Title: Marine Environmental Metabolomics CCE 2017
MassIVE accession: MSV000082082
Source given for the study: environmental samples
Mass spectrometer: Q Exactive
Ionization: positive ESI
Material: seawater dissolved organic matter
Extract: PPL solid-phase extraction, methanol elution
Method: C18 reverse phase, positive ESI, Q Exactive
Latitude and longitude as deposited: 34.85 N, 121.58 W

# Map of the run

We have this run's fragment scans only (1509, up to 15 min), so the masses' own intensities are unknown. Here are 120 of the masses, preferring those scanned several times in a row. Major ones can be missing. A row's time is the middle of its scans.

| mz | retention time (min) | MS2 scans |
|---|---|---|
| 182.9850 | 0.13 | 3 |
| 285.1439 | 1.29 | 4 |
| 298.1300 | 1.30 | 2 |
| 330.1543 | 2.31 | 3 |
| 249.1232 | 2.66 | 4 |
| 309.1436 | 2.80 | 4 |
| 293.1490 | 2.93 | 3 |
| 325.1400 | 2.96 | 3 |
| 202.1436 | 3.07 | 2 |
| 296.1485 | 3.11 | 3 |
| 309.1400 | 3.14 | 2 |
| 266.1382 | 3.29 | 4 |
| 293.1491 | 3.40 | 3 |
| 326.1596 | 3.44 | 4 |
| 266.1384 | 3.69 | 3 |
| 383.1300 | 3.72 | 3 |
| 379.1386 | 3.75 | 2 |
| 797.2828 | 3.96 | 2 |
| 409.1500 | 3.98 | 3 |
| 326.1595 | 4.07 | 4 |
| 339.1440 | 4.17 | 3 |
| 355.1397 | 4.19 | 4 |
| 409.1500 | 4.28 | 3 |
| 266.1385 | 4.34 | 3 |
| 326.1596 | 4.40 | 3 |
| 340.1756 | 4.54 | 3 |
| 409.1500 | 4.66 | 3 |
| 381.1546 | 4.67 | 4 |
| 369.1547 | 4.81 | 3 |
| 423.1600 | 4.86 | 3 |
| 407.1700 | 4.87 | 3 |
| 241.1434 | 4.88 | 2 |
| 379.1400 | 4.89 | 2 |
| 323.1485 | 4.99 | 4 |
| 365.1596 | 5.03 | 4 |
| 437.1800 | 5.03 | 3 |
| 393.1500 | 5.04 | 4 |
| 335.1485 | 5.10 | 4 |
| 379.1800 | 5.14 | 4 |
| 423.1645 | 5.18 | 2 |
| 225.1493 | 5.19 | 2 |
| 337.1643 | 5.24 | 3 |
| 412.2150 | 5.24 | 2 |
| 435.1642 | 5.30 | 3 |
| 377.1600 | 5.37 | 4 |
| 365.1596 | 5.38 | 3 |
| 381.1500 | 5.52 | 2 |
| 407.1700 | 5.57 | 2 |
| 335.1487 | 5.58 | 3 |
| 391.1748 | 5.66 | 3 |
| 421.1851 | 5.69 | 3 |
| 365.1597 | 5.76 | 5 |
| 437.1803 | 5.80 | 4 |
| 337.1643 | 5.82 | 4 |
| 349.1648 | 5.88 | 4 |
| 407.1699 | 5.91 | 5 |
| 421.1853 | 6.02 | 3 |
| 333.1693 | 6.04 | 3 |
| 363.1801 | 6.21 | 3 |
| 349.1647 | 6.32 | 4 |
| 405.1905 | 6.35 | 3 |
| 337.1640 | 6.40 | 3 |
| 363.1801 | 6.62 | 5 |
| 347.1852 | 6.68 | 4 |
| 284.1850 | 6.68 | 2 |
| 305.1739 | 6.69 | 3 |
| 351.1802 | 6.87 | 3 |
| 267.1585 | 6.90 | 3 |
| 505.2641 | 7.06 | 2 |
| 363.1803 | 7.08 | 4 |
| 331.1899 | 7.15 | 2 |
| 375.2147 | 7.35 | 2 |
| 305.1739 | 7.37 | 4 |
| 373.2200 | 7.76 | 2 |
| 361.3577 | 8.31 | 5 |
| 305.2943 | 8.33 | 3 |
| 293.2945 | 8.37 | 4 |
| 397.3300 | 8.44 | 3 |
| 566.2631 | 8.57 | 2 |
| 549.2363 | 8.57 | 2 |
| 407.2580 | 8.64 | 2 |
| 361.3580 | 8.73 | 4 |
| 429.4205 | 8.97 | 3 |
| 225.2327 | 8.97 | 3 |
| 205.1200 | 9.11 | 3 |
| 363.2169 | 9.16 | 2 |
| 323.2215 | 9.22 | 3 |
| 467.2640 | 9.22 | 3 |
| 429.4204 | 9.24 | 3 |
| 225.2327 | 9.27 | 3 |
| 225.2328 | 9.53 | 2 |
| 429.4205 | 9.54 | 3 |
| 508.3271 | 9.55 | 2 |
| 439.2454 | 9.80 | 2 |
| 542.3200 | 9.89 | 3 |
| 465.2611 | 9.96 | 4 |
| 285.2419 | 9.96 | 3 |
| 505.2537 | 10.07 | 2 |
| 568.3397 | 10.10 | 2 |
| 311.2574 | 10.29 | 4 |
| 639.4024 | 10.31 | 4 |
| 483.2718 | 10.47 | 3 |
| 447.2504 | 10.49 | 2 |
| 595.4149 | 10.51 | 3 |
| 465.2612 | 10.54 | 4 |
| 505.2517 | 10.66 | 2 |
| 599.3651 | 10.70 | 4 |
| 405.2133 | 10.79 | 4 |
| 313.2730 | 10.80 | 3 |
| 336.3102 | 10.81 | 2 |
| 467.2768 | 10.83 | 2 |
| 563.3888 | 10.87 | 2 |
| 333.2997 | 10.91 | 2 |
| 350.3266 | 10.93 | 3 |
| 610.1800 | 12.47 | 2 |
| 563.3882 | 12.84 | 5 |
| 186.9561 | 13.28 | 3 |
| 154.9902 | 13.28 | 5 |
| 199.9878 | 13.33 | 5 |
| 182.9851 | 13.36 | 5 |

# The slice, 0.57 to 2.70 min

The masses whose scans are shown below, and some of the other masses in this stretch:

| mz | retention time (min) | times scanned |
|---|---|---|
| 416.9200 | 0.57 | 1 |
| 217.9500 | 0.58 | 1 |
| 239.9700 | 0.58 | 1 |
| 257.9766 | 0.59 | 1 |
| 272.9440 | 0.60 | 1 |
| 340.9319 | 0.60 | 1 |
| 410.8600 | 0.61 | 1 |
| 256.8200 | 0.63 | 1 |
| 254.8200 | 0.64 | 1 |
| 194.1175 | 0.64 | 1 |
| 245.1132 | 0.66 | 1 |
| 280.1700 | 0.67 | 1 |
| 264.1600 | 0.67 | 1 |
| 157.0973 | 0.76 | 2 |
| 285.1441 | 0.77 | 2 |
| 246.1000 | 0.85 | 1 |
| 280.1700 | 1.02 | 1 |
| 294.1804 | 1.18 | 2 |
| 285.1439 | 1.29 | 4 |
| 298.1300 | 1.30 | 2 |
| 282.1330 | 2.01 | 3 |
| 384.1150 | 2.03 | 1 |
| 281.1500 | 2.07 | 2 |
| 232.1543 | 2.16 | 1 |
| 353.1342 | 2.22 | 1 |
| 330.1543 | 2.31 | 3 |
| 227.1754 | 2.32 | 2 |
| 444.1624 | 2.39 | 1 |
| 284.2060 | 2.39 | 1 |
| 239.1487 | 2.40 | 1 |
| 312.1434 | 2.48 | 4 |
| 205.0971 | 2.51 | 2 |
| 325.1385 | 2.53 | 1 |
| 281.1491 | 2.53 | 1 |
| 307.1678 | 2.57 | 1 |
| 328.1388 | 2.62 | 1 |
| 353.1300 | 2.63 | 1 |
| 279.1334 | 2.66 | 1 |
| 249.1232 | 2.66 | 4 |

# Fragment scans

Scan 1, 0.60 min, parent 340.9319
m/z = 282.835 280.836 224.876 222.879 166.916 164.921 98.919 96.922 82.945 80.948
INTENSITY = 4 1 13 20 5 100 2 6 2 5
Likely inorganic or metal-containing ion. Estimated probability 0.80.

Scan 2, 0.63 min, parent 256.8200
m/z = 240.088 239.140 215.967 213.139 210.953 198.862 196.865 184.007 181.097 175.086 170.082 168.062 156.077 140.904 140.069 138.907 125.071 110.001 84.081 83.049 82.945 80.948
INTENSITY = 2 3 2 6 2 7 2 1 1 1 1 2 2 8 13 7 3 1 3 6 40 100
Likely inorganic or metal-containing ion. Estimated probability 0.80.

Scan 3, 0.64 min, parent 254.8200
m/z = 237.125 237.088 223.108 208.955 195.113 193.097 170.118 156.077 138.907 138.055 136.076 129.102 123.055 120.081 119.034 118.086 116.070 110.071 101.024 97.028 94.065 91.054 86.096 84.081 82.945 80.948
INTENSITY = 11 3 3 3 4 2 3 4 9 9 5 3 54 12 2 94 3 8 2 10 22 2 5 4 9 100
Likely inorganic or metal-containing ion. A better scan would help confirm this. Estimated probability 0.78.

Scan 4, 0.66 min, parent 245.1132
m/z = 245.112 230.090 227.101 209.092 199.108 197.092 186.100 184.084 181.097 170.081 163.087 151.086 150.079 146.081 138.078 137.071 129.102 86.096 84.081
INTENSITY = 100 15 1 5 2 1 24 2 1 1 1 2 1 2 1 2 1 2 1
Assigned product ions: 209.092 C10H13N2O3+, 137.071 C7H9N2O+. Likely Palythine, COC1=C(NCC(=O)O)CC(O)(CO)CC1=N (C10H16N2O5, [M+H]+). Estimated probability 0.79.
Possible structures for C10H16N2O5 [M+H]+ (probability): Palythine, COC1=C(NCC(=O)O)CC(O)(CO)CC1=N 0.79; not listed 0.21

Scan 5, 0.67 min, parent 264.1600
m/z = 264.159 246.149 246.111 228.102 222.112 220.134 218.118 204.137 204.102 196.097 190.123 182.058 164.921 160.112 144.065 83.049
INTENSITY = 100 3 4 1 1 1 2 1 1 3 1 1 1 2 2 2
Best ion formula, uncertain: C15H22NO3+. A better scan would help confirm this. Estimated probability 0.89.

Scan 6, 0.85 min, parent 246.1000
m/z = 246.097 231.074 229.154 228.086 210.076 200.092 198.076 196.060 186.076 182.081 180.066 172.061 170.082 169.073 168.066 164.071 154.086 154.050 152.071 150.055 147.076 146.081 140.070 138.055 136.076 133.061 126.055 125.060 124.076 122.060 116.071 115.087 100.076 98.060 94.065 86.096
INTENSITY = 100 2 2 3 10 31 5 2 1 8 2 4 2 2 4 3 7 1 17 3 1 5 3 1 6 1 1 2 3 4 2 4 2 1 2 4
Assigned product ions: 210.076 C10H12NO4+, 200.092 C9H14NO4+, 182.081 C9H12NO3+, 152.071 C8H10NO2+. Ion C10H16NO6+, likely [M+H]+ of C10H15NO6; structure open. Estimated probability 0.77.

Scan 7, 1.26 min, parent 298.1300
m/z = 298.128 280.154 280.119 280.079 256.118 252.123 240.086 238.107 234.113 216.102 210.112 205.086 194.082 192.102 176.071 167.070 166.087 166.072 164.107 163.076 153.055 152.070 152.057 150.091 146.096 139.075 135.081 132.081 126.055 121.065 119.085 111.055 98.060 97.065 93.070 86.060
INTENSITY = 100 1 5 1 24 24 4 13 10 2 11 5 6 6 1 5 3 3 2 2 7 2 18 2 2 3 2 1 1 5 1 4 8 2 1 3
Precursor loses H2O to 280.119. Small ions: 166.087 C9H12NO2+, 153.055 C8H9O3+, 121.065 C8H9O+, 111.055 C5H7N2O+, 98.060 C5H8NO+.

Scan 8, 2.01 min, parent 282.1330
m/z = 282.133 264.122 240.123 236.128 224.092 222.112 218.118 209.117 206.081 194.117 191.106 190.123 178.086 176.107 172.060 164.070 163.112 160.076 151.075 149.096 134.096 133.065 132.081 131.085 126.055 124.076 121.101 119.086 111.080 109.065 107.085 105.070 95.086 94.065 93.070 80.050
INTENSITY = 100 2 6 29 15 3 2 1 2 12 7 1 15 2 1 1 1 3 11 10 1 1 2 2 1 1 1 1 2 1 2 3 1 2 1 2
Fragments: 236.128 C13H18NO3+, 178.086 C10H12NO2+. Ion C14H20NO5+, likely [M+H]+ of C14H19NO5; structure open. Estimated probability 0.96.
Possible structures for C14H19NO5 [M+H]+ (probability): CC(=O)C=CC=C(C)C1CNC(C(=O)O)C1CC(=O)O (in silico) 0.22; not listed 0.78

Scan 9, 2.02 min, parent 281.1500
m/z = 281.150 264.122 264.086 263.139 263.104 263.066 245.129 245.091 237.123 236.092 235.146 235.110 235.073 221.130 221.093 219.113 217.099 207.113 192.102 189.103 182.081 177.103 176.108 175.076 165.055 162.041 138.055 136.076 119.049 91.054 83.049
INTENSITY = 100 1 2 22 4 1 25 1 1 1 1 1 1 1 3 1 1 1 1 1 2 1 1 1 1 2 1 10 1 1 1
Assigned product ions: 263.139 C14H19N2O3+, 245.129 C14H17N2O2+, 136.076 C8H10NO+. The ion is C14H21N2O4+. Estimated probability 1.00.

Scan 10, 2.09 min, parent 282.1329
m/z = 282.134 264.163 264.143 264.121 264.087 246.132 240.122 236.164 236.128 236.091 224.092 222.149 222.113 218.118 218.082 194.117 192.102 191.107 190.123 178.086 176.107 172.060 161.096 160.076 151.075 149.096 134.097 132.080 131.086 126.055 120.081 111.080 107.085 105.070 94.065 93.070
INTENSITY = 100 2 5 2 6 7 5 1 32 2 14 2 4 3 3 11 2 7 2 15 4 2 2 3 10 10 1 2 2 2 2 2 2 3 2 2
Fragments: 236.128 C13H18NO3+, 224.092 C11H14NO4+, 194.117 C11H16NO2+, 178.086 C10H12NO2+, 151.075 C9H11O2+, 149.096 C10H13O+. Ion C14H20NO5+, likely [M+H]+ of C14H19NO5; structure open. Estimated probability 0.94.
Possible structures for C14H19NO5 [M+H]+ (probability): CC(=O)C=CC=C(C)C1CNC(C(=O)O)C1CC(=O)O (in silico) 0.22; not listed 0.78

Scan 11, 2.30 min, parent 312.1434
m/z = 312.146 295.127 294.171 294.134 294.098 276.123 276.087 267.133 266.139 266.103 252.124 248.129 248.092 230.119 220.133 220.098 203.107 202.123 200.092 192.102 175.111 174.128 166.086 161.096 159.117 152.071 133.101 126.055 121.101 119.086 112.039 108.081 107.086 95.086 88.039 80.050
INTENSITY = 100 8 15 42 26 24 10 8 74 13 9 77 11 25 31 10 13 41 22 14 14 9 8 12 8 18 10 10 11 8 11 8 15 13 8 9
Fragments: 294.134 C15H20NO5+, 266.139 C14H20NO4+, 248.129 C14H18NO3+, 230.119 C14H16NO2+, 220.133 C13H18NO2+, 202.123 C13H16NO+. Best ion formula, uncertain: C15H22NO6+. Estimated probability 0.87.

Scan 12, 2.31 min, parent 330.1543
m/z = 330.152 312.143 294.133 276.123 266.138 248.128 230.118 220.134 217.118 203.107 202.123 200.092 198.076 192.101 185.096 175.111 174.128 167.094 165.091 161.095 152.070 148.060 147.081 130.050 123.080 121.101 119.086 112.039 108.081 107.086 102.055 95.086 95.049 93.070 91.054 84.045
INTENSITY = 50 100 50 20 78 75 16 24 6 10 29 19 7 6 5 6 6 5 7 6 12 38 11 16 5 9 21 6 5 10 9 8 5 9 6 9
Peaks explained: 312.143 C15H22NO6+, 266.138 C14H20NO4+. The ion is C15H24NO7+. Estimated probability 0.98.

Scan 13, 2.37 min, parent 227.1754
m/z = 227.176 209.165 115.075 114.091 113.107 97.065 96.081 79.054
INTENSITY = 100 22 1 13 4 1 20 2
Assigned product ions: 209.165 C12H21N2O+, 114.091 C6H12NO+, 96.081 C6H10N+. The ion is C12H23N2O2+. Estimated probability 0.99.

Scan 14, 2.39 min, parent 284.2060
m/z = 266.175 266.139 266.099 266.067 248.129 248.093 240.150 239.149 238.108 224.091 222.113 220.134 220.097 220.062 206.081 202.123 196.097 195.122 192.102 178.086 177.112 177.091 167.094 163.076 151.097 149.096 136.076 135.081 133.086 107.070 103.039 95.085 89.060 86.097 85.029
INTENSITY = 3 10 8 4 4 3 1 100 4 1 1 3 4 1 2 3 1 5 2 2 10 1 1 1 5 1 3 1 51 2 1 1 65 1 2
Assigned product ions: 239.149 C10H23O6+, 195.122 C8H19O5+, 89.060 C4H9O2+. Tentatively 3,6,9,12,15-Pentaoxaheptadecan-1-ol, CCOCCOCCOCCOCCOCCO (C12H26O6, [M+NH4]+). Estimated probability 0.53.
Possible structures for C12H26O6 [M+NH4]+ (probability): 3,6,9,12,15-Pentaoxaheptadecan-1-ol, CCOCCOCCOCCOCCOCCO 0.53; not listed 0.47

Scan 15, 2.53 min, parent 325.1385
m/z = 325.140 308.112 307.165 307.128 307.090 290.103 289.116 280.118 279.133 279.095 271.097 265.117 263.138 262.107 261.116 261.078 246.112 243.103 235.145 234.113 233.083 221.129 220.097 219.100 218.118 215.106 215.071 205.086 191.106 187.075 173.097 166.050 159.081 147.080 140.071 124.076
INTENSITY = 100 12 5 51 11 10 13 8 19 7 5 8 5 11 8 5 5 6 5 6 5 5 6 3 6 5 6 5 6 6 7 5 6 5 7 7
Assigned ions: 308.112 C15H18NO6+, 290.103 C15H16NO5+, 280.118 C14H18NO5+, 262.107 C14H16NO4+, 173.097 C12H13O+, 124.076 C7H10NO+. The ion is C15H21N2O6+.

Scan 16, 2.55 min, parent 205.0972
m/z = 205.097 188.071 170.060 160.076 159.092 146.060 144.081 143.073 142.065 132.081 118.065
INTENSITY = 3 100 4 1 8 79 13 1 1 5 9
Losses: H3N (ammonia) to 188.071. Putatively Tryptophan (C11H12N2O2, [M+H]+): NC(Cc1c[nH]c2ccccc12)C(=O)O Ambiguous: O=C(O)CNCc1c[nH]c2ccccc12 fits too.

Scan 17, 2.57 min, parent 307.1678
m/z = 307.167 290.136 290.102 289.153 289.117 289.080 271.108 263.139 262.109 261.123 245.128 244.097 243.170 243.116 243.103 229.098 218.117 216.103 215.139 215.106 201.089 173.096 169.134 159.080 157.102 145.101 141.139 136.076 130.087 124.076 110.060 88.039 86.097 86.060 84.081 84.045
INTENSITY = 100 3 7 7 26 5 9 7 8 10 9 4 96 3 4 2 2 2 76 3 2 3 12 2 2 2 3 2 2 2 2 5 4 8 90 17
Tentative formulas, best first: C13H27N2O4S+, score 0.15. Small ions: 169.134 C9H17N2O+, 88.039 C3H6NO2+, 86.060 C4H8NO+, 84.081 C5H10N+, 84.045 C4H6NO+. Often a marker: 84.081 (lysine or pipecolate immonium), 84.045 (glutamate or glutamine fragment); isomers are possible.

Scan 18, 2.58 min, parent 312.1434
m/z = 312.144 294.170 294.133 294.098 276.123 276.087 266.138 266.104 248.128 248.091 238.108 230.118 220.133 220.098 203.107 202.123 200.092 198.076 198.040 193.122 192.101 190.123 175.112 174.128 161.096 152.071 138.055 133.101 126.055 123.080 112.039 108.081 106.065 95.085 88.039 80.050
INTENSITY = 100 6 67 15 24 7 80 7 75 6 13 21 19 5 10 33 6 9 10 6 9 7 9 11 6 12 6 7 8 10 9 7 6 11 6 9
Assigned ions: 294.133 C15H20NO5+, 266.138 C14H20NO4+, 248.128 C14H18NO3+, 202.123 C13H16NO+. Level 3: C15H21NO6 | [M+H]+ | 3-Pyrrolidineacetic acid, 2-carboxy-4-[(1Z,3E,5R)-5-carboxy-1-methyl-1,3-hexadien-1-yl]-, (2S,3S,4S)- or isomer | CC(=CC=CC(C)C(=O)O)C1CNC(C(=O)O)C1CC(=O)O

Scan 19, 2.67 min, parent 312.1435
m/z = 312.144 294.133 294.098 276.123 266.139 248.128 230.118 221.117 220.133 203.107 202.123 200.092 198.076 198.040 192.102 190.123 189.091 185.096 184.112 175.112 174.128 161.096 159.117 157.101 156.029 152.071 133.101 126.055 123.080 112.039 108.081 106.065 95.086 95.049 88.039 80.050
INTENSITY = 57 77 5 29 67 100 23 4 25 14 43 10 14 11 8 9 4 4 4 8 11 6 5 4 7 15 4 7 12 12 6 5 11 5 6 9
Neutral losses: H2O (water) to 294.133, CH2O2 (formic acid (or H2O + CO)) to 266.139. [M+H]+ of C15H21NO6. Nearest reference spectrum 3-Pyrrolidineacetic acid, 2-carboxy-4-[(1Z,3E,5R)-5-carboxy-1-methyl-1,3-hexadien-1-yl]-, (2S,3S,4S)-, CC(=CC=CC(C)C(=O)O)C1CNC(C(=O)O)C1CC(=O)O; the fit is partial, so an isomer is as likely.

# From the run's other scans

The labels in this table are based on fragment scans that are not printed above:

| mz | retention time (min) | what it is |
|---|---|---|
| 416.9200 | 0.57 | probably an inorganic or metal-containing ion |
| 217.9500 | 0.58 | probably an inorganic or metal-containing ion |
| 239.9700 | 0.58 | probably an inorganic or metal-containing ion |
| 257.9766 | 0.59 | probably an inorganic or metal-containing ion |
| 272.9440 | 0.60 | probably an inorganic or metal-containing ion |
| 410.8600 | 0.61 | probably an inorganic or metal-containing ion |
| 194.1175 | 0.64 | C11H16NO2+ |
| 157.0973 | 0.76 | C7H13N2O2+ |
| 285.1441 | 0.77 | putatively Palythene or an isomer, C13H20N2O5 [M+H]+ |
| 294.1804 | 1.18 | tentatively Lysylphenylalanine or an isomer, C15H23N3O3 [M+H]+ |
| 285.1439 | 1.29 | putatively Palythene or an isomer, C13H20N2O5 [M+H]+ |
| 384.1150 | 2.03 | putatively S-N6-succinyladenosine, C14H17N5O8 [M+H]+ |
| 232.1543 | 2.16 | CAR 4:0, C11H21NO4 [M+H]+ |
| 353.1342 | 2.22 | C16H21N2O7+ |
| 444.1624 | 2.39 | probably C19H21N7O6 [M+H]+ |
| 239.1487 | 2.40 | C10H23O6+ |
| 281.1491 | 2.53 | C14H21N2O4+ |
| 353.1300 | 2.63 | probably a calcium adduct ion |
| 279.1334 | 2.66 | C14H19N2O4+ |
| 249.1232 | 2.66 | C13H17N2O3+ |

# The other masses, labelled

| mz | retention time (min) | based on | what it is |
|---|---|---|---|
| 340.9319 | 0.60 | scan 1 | probably an inorganic or metal-containing ion |
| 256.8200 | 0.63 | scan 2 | probably an inorganic or metal-containing ion |
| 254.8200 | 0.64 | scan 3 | probably an inorganic or metal-containing ion |
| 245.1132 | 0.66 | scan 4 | likely Palythine, C10H16N2O5 [M+H]+ |
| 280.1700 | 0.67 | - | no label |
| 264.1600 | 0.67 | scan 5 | tentatively C15H22NO3+ |
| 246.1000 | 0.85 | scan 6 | probably C10H15NO6 [M+H]+ |
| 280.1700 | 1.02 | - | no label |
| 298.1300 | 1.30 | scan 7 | no label |
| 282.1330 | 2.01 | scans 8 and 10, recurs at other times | probably C14H19NO5 [M+H]+ (perhaps background, or a peak's tail) |
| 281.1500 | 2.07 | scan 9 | C14H21N2O4+ |
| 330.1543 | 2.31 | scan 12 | C15H24NO7+ |
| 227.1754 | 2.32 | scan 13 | C12H23N2O2+ |
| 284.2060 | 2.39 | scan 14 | tentatively 3,6,9,12,15-Pentaoxaheptadecan-1-ol, C12H26O6 [M+NH4]+, usually a lab contaminant |
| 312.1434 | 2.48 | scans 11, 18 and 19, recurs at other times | tentatively 3-Pyrrolidineacetic acid, 2-carboxy-4-[(1Z,3E,5R)-5-carboxy-1-methyl-1,3-hexadien-1-yl]-, (2S,3S,4S)- or an isomer, C15H21NO6 [M+H]+ (perhaps background, or a peak's tail) |
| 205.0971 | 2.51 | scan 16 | putatively Tryptophan or an isomer, C11H12N2O2 [M+H]+ |
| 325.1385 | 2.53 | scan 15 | probably C15H21N2O6+ |
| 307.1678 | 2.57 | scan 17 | no label |
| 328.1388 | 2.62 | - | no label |